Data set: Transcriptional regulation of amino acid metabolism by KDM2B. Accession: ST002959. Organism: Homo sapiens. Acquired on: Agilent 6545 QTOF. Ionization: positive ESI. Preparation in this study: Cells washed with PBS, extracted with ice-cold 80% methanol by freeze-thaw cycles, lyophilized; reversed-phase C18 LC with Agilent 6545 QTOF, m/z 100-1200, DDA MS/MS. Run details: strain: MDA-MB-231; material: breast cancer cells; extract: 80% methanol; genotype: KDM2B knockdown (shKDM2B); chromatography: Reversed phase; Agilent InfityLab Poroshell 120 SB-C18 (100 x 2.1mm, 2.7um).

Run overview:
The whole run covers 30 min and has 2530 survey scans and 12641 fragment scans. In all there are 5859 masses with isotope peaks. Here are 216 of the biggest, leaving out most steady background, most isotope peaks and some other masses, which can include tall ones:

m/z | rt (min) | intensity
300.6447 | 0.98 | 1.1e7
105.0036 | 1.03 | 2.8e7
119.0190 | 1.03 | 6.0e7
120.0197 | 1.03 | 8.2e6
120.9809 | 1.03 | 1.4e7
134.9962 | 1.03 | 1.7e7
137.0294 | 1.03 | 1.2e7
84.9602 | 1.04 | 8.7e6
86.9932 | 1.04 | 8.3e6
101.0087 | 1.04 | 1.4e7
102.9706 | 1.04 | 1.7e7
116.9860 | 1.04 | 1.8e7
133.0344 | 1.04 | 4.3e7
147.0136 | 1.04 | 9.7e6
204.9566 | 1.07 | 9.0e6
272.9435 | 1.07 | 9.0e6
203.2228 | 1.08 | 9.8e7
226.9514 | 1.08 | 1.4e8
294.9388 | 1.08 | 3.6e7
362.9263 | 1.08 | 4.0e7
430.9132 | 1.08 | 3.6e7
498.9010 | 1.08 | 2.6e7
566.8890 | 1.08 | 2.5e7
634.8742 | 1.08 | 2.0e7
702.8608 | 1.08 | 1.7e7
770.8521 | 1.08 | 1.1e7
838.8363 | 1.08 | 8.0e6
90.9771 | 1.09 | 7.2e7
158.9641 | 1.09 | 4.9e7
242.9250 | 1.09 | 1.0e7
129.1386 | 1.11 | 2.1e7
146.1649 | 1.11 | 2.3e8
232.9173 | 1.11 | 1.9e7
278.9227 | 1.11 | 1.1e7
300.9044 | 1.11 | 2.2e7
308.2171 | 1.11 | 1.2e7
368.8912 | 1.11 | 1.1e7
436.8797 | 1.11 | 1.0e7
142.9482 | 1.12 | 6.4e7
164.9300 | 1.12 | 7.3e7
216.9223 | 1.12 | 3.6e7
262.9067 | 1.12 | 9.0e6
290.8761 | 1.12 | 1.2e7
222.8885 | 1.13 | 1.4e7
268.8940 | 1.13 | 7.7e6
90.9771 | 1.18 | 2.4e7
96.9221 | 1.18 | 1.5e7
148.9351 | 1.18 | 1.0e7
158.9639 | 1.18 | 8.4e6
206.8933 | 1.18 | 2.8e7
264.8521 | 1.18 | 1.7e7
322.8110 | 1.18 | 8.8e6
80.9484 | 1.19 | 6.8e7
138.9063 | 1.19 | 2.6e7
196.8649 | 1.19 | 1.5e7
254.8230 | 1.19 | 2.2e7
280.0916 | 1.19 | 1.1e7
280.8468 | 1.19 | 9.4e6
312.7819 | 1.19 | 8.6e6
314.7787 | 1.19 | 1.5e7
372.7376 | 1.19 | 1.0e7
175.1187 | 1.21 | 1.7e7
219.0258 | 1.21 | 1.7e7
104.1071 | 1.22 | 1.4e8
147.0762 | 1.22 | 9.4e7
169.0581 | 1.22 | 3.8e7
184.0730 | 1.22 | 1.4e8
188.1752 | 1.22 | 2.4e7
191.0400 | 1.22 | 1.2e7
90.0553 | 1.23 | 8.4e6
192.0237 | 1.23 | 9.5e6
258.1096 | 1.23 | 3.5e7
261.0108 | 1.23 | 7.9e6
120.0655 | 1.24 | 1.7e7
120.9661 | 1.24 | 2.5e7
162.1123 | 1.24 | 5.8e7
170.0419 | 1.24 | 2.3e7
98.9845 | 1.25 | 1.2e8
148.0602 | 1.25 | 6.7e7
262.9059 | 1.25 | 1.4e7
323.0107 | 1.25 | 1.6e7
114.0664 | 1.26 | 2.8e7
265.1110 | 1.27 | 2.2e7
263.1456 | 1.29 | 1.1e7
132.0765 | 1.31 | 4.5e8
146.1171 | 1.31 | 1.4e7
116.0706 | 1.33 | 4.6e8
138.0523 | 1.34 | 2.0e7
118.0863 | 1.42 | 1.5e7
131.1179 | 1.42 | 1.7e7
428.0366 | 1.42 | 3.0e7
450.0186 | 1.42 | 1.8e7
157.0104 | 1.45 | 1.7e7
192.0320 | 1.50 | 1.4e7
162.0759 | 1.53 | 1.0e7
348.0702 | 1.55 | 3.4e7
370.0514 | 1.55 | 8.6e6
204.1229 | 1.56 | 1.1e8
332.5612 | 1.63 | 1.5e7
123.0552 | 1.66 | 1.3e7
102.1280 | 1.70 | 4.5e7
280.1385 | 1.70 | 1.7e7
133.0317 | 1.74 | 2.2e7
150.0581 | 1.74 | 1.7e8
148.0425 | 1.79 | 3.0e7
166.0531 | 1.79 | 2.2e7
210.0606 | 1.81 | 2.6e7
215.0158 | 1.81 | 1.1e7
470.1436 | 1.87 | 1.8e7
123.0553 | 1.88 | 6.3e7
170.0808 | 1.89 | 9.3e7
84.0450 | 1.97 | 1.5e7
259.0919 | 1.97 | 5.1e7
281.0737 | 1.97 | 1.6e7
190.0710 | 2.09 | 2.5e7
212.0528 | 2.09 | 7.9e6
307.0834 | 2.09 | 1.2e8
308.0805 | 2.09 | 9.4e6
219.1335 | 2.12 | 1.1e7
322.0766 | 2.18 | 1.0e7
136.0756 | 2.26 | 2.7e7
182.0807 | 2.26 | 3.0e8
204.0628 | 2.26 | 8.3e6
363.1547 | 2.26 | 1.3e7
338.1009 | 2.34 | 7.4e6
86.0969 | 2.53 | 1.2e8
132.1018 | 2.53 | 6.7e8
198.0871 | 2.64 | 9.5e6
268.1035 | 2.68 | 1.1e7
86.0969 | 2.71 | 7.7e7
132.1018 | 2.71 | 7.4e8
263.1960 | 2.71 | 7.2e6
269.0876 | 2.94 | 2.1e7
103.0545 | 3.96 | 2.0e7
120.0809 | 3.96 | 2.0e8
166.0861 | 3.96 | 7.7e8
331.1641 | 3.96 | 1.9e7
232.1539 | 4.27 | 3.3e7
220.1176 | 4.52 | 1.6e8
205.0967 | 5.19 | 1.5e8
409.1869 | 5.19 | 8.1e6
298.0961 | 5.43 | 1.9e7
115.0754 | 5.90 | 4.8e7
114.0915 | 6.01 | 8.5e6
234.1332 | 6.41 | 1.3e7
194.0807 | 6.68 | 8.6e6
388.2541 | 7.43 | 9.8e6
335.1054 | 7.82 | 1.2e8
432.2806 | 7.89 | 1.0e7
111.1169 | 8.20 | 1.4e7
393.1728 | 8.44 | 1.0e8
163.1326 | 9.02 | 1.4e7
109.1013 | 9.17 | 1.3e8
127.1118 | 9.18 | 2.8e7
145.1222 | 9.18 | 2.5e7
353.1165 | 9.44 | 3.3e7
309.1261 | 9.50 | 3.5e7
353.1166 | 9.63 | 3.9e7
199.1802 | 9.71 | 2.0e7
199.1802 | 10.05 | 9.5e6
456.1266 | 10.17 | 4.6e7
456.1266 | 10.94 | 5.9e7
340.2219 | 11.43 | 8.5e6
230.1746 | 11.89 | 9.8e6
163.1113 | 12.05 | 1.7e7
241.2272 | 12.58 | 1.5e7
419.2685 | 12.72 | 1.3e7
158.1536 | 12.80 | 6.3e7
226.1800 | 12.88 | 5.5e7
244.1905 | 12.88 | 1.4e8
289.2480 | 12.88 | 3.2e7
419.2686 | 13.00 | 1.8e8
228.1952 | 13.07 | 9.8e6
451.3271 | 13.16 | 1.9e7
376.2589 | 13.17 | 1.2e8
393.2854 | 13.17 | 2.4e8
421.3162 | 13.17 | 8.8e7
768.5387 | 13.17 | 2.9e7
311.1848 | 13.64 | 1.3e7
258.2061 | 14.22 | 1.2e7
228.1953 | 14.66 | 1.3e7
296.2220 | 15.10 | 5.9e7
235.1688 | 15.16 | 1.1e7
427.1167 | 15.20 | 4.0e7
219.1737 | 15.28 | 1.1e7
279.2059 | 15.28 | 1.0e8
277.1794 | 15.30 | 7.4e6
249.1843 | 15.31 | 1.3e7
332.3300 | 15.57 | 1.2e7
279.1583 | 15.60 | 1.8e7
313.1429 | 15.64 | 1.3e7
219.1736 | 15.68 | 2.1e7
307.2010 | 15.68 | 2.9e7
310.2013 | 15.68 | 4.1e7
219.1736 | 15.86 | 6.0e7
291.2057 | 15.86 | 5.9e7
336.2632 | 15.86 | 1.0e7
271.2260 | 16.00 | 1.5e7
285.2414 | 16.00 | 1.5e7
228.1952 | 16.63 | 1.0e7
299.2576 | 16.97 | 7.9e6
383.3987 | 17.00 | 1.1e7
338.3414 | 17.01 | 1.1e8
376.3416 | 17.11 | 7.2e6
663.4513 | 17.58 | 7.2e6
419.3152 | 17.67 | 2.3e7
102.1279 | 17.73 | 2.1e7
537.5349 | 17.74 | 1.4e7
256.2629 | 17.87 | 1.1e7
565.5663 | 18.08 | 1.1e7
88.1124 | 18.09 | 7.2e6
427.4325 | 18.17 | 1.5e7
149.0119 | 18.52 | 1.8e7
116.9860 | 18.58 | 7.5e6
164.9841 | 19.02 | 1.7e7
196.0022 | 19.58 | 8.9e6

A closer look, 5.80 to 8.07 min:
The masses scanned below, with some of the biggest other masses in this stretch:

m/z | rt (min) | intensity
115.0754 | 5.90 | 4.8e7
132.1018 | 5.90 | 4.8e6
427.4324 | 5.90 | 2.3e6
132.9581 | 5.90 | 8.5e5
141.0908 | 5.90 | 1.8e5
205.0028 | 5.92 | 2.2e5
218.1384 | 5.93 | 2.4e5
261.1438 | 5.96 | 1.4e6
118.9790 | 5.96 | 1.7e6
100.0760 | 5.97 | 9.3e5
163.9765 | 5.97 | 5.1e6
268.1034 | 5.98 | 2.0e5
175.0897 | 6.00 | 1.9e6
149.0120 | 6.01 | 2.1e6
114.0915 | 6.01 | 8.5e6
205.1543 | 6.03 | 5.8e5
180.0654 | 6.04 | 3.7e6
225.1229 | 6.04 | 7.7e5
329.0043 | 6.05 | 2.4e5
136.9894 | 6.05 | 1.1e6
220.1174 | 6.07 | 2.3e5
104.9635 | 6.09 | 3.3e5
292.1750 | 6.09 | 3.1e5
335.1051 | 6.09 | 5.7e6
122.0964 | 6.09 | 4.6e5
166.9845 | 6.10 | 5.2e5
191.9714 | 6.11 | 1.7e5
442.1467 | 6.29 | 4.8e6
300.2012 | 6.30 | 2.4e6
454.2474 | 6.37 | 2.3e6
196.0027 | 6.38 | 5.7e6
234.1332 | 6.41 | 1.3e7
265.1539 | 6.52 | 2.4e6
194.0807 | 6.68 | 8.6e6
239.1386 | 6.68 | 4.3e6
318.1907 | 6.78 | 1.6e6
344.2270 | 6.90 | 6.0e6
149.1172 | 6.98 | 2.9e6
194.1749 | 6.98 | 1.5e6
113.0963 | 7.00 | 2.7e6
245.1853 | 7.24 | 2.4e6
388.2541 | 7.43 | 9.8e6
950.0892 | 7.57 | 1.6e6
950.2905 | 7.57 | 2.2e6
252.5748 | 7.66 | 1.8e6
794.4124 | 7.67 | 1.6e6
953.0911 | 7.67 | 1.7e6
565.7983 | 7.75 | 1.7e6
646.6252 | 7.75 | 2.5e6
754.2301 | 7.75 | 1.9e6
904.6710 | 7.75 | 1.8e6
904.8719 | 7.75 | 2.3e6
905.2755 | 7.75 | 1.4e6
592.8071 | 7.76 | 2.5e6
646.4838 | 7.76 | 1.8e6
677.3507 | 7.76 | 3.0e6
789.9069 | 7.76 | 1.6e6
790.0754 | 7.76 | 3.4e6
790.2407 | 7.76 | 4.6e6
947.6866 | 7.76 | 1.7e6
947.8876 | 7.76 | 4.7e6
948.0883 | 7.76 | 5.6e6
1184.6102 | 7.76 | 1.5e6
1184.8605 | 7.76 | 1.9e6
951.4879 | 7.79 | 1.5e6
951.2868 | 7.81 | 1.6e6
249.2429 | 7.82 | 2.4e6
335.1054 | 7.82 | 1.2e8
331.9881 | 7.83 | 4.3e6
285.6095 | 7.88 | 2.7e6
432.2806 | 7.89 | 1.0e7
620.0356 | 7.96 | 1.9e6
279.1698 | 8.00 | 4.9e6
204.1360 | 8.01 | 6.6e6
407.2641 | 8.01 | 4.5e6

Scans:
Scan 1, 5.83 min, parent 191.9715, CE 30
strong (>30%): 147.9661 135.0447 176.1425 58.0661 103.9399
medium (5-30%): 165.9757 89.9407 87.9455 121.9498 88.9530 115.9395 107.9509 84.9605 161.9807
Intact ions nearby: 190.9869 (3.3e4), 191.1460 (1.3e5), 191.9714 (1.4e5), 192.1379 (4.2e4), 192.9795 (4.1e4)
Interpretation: Likely inorganic or metal-containing ion.

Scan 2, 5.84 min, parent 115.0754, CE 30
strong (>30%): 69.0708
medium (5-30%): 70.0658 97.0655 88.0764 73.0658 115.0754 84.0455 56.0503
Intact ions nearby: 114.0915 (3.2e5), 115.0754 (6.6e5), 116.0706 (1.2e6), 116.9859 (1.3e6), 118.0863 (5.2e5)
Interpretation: Neutral losses: H2O to 97.0655, C2H2O to 73.0658, CH2O2 to 69.0708. Fragments with one fitting formula: 97.0655 C6H9O+, 70.0658 C4H8N+, 56.0503 C3H6N+. Commonly read as 70.0658 (proline immonium), though other structures fit.

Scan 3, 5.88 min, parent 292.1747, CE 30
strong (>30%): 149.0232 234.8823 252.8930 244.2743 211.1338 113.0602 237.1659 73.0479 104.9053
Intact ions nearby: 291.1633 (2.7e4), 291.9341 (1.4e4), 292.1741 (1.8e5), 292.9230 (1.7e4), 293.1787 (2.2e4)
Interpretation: Ion formula probably C13H26NO6+. Much of the strong signal is not assigned to this ion.

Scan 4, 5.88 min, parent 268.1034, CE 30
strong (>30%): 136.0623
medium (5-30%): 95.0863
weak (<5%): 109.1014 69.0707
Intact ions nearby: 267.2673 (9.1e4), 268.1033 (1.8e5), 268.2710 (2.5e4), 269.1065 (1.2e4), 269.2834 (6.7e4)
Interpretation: Likely Adenosine, Nc1ncnc2c1ncn2C1OC(CO)C(O)C1O or a close isomer (C10H13N5O4, [M+H]+).
Candidates for C10H13N5O4 [M+H]+, with the chance of each: 40% Adenosine, Nc1ncnc2c1ncn2C1OC(CO)C(O)C1O; 60% not listed
Assigned peaks: 69.0707: C5H9+; 95.0863: C7H11+; 136.0623: C5H6N5+

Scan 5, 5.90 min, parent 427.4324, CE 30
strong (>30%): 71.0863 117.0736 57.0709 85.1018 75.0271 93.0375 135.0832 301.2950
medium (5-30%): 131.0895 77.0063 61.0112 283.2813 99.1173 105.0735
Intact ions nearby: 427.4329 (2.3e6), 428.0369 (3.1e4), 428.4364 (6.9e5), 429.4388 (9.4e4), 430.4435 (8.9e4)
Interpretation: Fragments with one fitting formula: 99.1173 C7H15+, 85.1018 C6H13+, 71.0863 C5H11+.

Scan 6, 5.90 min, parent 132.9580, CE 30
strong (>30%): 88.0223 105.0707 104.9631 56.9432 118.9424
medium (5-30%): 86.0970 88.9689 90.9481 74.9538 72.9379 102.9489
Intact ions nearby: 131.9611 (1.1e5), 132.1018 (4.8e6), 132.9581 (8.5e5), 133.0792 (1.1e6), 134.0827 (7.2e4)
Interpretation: Likely inorganic or metal-containing ion. The spectrum may be mixed.

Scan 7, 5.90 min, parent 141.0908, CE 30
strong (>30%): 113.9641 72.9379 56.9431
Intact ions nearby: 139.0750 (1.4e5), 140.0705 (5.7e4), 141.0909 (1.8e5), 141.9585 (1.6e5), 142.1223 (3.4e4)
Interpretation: The ion is C8H13O2+. A better scan would help confirm this. Much of the strong signal is not assigned to this ion.

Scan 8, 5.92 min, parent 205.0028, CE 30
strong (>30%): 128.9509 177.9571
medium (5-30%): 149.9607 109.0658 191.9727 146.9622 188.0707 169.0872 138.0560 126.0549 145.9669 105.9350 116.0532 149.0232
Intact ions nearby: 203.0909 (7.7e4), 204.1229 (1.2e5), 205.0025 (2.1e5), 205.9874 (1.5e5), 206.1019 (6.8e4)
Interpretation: Likely inorganic or metal-containing ion.

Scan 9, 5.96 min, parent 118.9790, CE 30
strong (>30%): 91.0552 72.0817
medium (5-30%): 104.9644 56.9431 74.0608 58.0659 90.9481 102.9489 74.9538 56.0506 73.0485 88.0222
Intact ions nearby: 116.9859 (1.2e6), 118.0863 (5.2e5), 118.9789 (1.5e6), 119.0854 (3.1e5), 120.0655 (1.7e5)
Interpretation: Likely inorganic or metal-containing ion. A better scan would help confirm this.

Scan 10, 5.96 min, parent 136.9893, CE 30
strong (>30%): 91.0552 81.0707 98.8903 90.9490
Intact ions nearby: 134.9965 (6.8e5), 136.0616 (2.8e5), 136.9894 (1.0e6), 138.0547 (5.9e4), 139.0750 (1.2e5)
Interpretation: Likely iron adduct ion: FeC2H9O3+. A better scan would help confirm this.

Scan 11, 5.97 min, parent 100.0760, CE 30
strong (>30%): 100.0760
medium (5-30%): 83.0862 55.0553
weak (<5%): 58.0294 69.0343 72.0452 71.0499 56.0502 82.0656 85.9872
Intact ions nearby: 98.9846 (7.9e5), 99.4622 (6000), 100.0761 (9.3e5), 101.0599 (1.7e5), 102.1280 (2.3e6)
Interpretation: Ion formula probably C5H10NO+.
Assigned peaks: 55.0553: C4H7+; 56.0502: C3H6N+; 58.0294: C2H4NO+; 69.0343: C4H5O+; 71.0499: C4H7O+; 72.0452: C3H6NO+; 82.0656: C5H8N+; 100.0760: C5H10NO+ (precursor)

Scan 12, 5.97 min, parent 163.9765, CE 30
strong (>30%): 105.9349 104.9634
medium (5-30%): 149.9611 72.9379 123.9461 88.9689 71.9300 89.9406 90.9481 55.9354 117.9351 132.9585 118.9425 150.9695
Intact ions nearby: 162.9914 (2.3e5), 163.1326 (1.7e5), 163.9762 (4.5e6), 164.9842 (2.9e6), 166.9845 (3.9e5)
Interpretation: Likely inorganic or metal-containing ion.

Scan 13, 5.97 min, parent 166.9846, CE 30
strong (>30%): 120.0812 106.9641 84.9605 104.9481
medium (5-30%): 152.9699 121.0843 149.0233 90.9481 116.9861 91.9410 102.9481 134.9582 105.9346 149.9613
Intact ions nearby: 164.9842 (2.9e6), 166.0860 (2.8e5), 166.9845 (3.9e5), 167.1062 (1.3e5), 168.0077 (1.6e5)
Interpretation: Likely inorganic or metal-containing ion.

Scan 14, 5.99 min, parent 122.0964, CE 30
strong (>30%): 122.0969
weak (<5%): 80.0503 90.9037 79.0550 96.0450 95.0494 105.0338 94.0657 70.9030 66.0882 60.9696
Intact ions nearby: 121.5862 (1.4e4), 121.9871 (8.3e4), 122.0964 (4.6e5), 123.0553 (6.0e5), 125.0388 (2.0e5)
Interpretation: The ion is C8H12N+.

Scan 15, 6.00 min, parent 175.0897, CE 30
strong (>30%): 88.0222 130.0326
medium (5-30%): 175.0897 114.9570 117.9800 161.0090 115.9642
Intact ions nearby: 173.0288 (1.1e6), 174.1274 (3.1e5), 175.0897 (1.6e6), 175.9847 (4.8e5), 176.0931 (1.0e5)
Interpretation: Ion C7H15N2OS+, likely [M+H]+ of C7H14N2OS; structure open.
Candidates for C7H14N2OS [M+H]+, with the chance of each: 37% N,N-dimethylmorpholine-4-carbothioamide, CN(C)C(=S)N1CCOCC1; 63% not listed
Assigned peaks: 88.0222: C3H6NS+; 130.0326: C5H8NOS+; 175.0897: C7H15N2OS+ (precursor)

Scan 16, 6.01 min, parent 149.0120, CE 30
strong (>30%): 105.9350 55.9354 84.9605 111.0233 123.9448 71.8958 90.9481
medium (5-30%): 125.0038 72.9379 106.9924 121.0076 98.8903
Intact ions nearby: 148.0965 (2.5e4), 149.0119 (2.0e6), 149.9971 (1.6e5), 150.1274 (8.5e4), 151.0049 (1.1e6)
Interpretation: Likely inorganic or metal-containing ion.

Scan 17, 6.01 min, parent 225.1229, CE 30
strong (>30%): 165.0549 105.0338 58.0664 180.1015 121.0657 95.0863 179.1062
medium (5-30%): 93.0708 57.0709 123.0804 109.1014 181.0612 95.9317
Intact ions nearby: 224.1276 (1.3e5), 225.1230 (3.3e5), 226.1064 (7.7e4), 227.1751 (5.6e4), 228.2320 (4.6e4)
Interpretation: The ion is C11H17N2O3+.
Assigned peaks: 57.0709: C4H9+; 93.0708: C7H9+; 95.0863: C7H11+; 105.0338: C7H5O+; 109.1014: C8H13+; 121.0657: C8H9O+; 123.0804: C8H11O+; 165.0549: C9H9O3+; 181.0612: C8H9N2O3+

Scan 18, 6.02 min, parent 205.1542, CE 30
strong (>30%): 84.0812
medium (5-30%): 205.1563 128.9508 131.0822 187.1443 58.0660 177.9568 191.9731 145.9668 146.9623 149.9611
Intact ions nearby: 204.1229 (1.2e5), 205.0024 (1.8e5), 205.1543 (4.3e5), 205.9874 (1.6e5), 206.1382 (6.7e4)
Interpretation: Ion C9H21N2O3+, likely [M+H]+ of C9H20N2O3; structure open.
Assigned peaks: 58.0660: C3H8N+; 84.0812: C5H10N+; 131.0822: C5H11N2O2+; 187.1443: C9H19N2O2+; 205.1563: C9H21N2O3+ (precursor)

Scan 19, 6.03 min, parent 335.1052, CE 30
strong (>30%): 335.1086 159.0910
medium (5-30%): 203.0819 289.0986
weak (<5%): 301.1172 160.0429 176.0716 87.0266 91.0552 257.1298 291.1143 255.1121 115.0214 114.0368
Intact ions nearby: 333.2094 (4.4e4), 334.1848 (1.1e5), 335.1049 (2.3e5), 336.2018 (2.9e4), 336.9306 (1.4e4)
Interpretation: The ion is C16H19N2O4S+.

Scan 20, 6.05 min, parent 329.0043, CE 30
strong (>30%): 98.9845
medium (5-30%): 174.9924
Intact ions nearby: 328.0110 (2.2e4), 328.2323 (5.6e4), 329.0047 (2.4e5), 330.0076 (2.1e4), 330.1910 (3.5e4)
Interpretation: Formula candidates: C6H11N4O8P2+ 0.19.

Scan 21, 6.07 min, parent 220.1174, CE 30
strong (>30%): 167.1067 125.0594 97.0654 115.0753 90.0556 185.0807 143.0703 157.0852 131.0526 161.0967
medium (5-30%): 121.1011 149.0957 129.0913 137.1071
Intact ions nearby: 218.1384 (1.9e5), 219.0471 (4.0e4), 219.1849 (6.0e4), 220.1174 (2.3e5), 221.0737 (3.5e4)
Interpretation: The ion is C9H18NO5+.
Assigned peaks: 97.0654: C6H9O+; 115.0753: C6H11O2+; 125.0594: C7H9O2+; 129.0913: C7H13O2+; 143.0703: C7H11O3+; 185.0807: C9H13O4+

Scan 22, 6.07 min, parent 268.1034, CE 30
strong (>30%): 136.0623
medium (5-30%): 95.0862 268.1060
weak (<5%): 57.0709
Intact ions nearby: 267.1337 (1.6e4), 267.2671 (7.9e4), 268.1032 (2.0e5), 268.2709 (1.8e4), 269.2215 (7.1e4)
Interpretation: Likely Adenosine, Nc1ncnc2c1ncn2C1OC(CO)C(O)C1O or a close isomer (C10H13N5O4, [M+H]+).
Candidates for C10H13N5O4 [M+H]+, with the chance of each: 39% Adenosine, Nc1ncnc2c1ncn2C1OC(CO)C(O)C1O; 61% not listed
Assigned peaks: 57.0709: C4H9+; 95.0862: C7H11+; 136.0623: C5H6N5+; 268.1060: C10H14N5O4+ (precursor)

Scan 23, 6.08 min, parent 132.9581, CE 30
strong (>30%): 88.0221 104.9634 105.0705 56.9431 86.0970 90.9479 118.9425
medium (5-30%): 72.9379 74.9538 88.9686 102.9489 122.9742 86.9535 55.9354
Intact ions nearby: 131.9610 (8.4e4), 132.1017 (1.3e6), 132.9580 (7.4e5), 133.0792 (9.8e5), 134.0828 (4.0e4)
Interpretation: Likely inorganic or metal-containing ion. The spectrum may be mixed.

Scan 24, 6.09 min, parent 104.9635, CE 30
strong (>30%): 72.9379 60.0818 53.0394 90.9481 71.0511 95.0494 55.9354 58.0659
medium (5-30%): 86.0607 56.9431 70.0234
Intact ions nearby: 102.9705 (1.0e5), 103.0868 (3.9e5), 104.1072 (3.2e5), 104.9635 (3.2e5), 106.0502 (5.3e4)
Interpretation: Likely iron adduct ion: FeCH5O2+.

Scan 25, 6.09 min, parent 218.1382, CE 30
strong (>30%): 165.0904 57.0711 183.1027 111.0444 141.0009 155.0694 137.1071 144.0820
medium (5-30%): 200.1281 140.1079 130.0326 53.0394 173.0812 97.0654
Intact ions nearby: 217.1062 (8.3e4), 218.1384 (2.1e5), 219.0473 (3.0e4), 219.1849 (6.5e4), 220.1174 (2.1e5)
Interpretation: The ion is C10H20NO4+.
Assigned peaks: 53.0394: C4H5+; 57.0711: C4H9+; 97.0654: C6H9O+; 111.0444: C6H7O2+; 140.1079: C8H14NO+; 173.0812: C8H13O4+; 183.1027: C10H15O3+; 200.1281: C10H18NO3+

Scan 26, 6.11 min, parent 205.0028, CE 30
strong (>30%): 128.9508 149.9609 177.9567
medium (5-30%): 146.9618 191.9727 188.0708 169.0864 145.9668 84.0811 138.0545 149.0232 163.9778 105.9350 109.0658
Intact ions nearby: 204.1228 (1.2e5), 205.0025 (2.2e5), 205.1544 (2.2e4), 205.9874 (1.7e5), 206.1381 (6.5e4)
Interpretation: Likely inorganic or metal-containing ion.

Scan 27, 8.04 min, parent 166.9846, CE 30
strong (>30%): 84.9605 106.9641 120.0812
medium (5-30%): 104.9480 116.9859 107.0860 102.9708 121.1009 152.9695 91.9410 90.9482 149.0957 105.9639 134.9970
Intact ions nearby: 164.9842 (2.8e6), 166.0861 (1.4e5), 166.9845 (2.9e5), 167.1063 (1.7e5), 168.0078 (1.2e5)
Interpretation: Likely inorganic or metal-containing ion.

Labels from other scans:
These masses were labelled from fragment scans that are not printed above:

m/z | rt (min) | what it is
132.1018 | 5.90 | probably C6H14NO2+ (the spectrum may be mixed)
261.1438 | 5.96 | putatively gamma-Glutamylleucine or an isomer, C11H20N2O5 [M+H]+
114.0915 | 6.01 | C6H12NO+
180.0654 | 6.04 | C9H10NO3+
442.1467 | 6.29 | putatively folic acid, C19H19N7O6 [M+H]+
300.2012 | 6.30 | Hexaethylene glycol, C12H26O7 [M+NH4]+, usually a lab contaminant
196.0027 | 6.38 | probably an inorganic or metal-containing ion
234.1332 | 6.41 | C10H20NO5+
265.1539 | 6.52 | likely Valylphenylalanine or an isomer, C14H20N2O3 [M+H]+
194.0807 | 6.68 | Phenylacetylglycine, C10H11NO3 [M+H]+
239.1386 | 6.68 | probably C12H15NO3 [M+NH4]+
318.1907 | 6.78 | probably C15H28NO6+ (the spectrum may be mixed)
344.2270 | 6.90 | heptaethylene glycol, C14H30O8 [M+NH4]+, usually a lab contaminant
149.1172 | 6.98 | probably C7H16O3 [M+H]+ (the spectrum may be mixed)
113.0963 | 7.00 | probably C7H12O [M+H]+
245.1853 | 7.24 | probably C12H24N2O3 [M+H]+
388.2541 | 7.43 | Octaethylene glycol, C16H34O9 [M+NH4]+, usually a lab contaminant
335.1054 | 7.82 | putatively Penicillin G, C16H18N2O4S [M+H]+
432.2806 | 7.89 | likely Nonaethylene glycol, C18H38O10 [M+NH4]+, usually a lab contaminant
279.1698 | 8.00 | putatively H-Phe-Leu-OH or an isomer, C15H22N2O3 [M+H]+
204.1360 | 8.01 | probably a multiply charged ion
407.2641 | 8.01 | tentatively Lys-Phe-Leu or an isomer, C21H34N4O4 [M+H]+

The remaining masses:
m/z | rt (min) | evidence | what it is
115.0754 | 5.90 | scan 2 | unknown
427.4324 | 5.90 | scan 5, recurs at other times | unknown (perhaps background, or a peak's tail)
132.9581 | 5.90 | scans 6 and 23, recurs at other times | probably an inorganic or metal-containing ion (perhaps background, or a peak's tail)
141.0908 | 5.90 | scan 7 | probably C8H13O2+ (the spectrum may be mixed)
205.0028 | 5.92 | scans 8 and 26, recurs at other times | probably an inorganic or metal-containing ion (perhaps background, or a peak's tail)
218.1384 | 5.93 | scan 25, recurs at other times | C10H20NO4+ (perhaps background, or a peak's tail)
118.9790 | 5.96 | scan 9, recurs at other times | probably an inorganic or metal-containing ion (perhaps background, or a peak's tail)
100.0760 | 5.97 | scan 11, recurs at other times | tentatively C5H10NO+ (perhaps background, or a peak's tail)
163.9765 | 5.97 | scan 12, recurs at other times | probably an inorganic or metal-containing ion (perhaps background, or a peak's tail)
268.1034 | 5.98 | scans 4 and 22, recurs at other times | likely Adenosine or an isomer, C10H13N5O4 [M+H]+ (perhaps background, or a peak's tail)
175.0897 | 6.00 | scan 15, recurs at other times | probably C7H14N2OS [M+H]+ (perhaps background, or a peak's tail)
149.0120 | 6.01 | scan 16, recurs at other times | probably an inorganic or metal-containing ion (perhaps background, or a peak's tail)
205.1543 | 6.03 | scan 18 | probably C9H20N2O3 [M+H]+
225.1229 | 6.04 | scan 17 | C11H17N2O3+
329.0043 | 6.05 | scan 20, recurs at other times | unknown (perhaps background, or a peak's tail)
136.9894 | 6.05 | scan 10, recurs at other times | probably an iron adduct ion (perhaps background, or a peak's tail)
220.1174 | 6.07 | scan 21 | C9H18NO5+
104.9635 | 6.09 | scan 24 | probably an iron adduct ion
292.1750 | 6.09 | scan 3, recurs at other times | tentatively C13H26NO6+ (the spectrum may be mixed) (perhaps background, or a peak's tail)
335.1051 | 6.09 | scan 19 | probably C16H19N2O4S+
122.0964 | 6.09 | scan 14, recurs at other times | probably C8H12N+ (perhaps background, or a peak's tail)
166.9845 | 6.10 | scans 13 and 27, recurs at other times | probably an inorganic or metal-containing ion (perhaps background, or a peak's tail)
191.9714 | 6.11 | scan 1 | probably an inorganic or metal-containing ion
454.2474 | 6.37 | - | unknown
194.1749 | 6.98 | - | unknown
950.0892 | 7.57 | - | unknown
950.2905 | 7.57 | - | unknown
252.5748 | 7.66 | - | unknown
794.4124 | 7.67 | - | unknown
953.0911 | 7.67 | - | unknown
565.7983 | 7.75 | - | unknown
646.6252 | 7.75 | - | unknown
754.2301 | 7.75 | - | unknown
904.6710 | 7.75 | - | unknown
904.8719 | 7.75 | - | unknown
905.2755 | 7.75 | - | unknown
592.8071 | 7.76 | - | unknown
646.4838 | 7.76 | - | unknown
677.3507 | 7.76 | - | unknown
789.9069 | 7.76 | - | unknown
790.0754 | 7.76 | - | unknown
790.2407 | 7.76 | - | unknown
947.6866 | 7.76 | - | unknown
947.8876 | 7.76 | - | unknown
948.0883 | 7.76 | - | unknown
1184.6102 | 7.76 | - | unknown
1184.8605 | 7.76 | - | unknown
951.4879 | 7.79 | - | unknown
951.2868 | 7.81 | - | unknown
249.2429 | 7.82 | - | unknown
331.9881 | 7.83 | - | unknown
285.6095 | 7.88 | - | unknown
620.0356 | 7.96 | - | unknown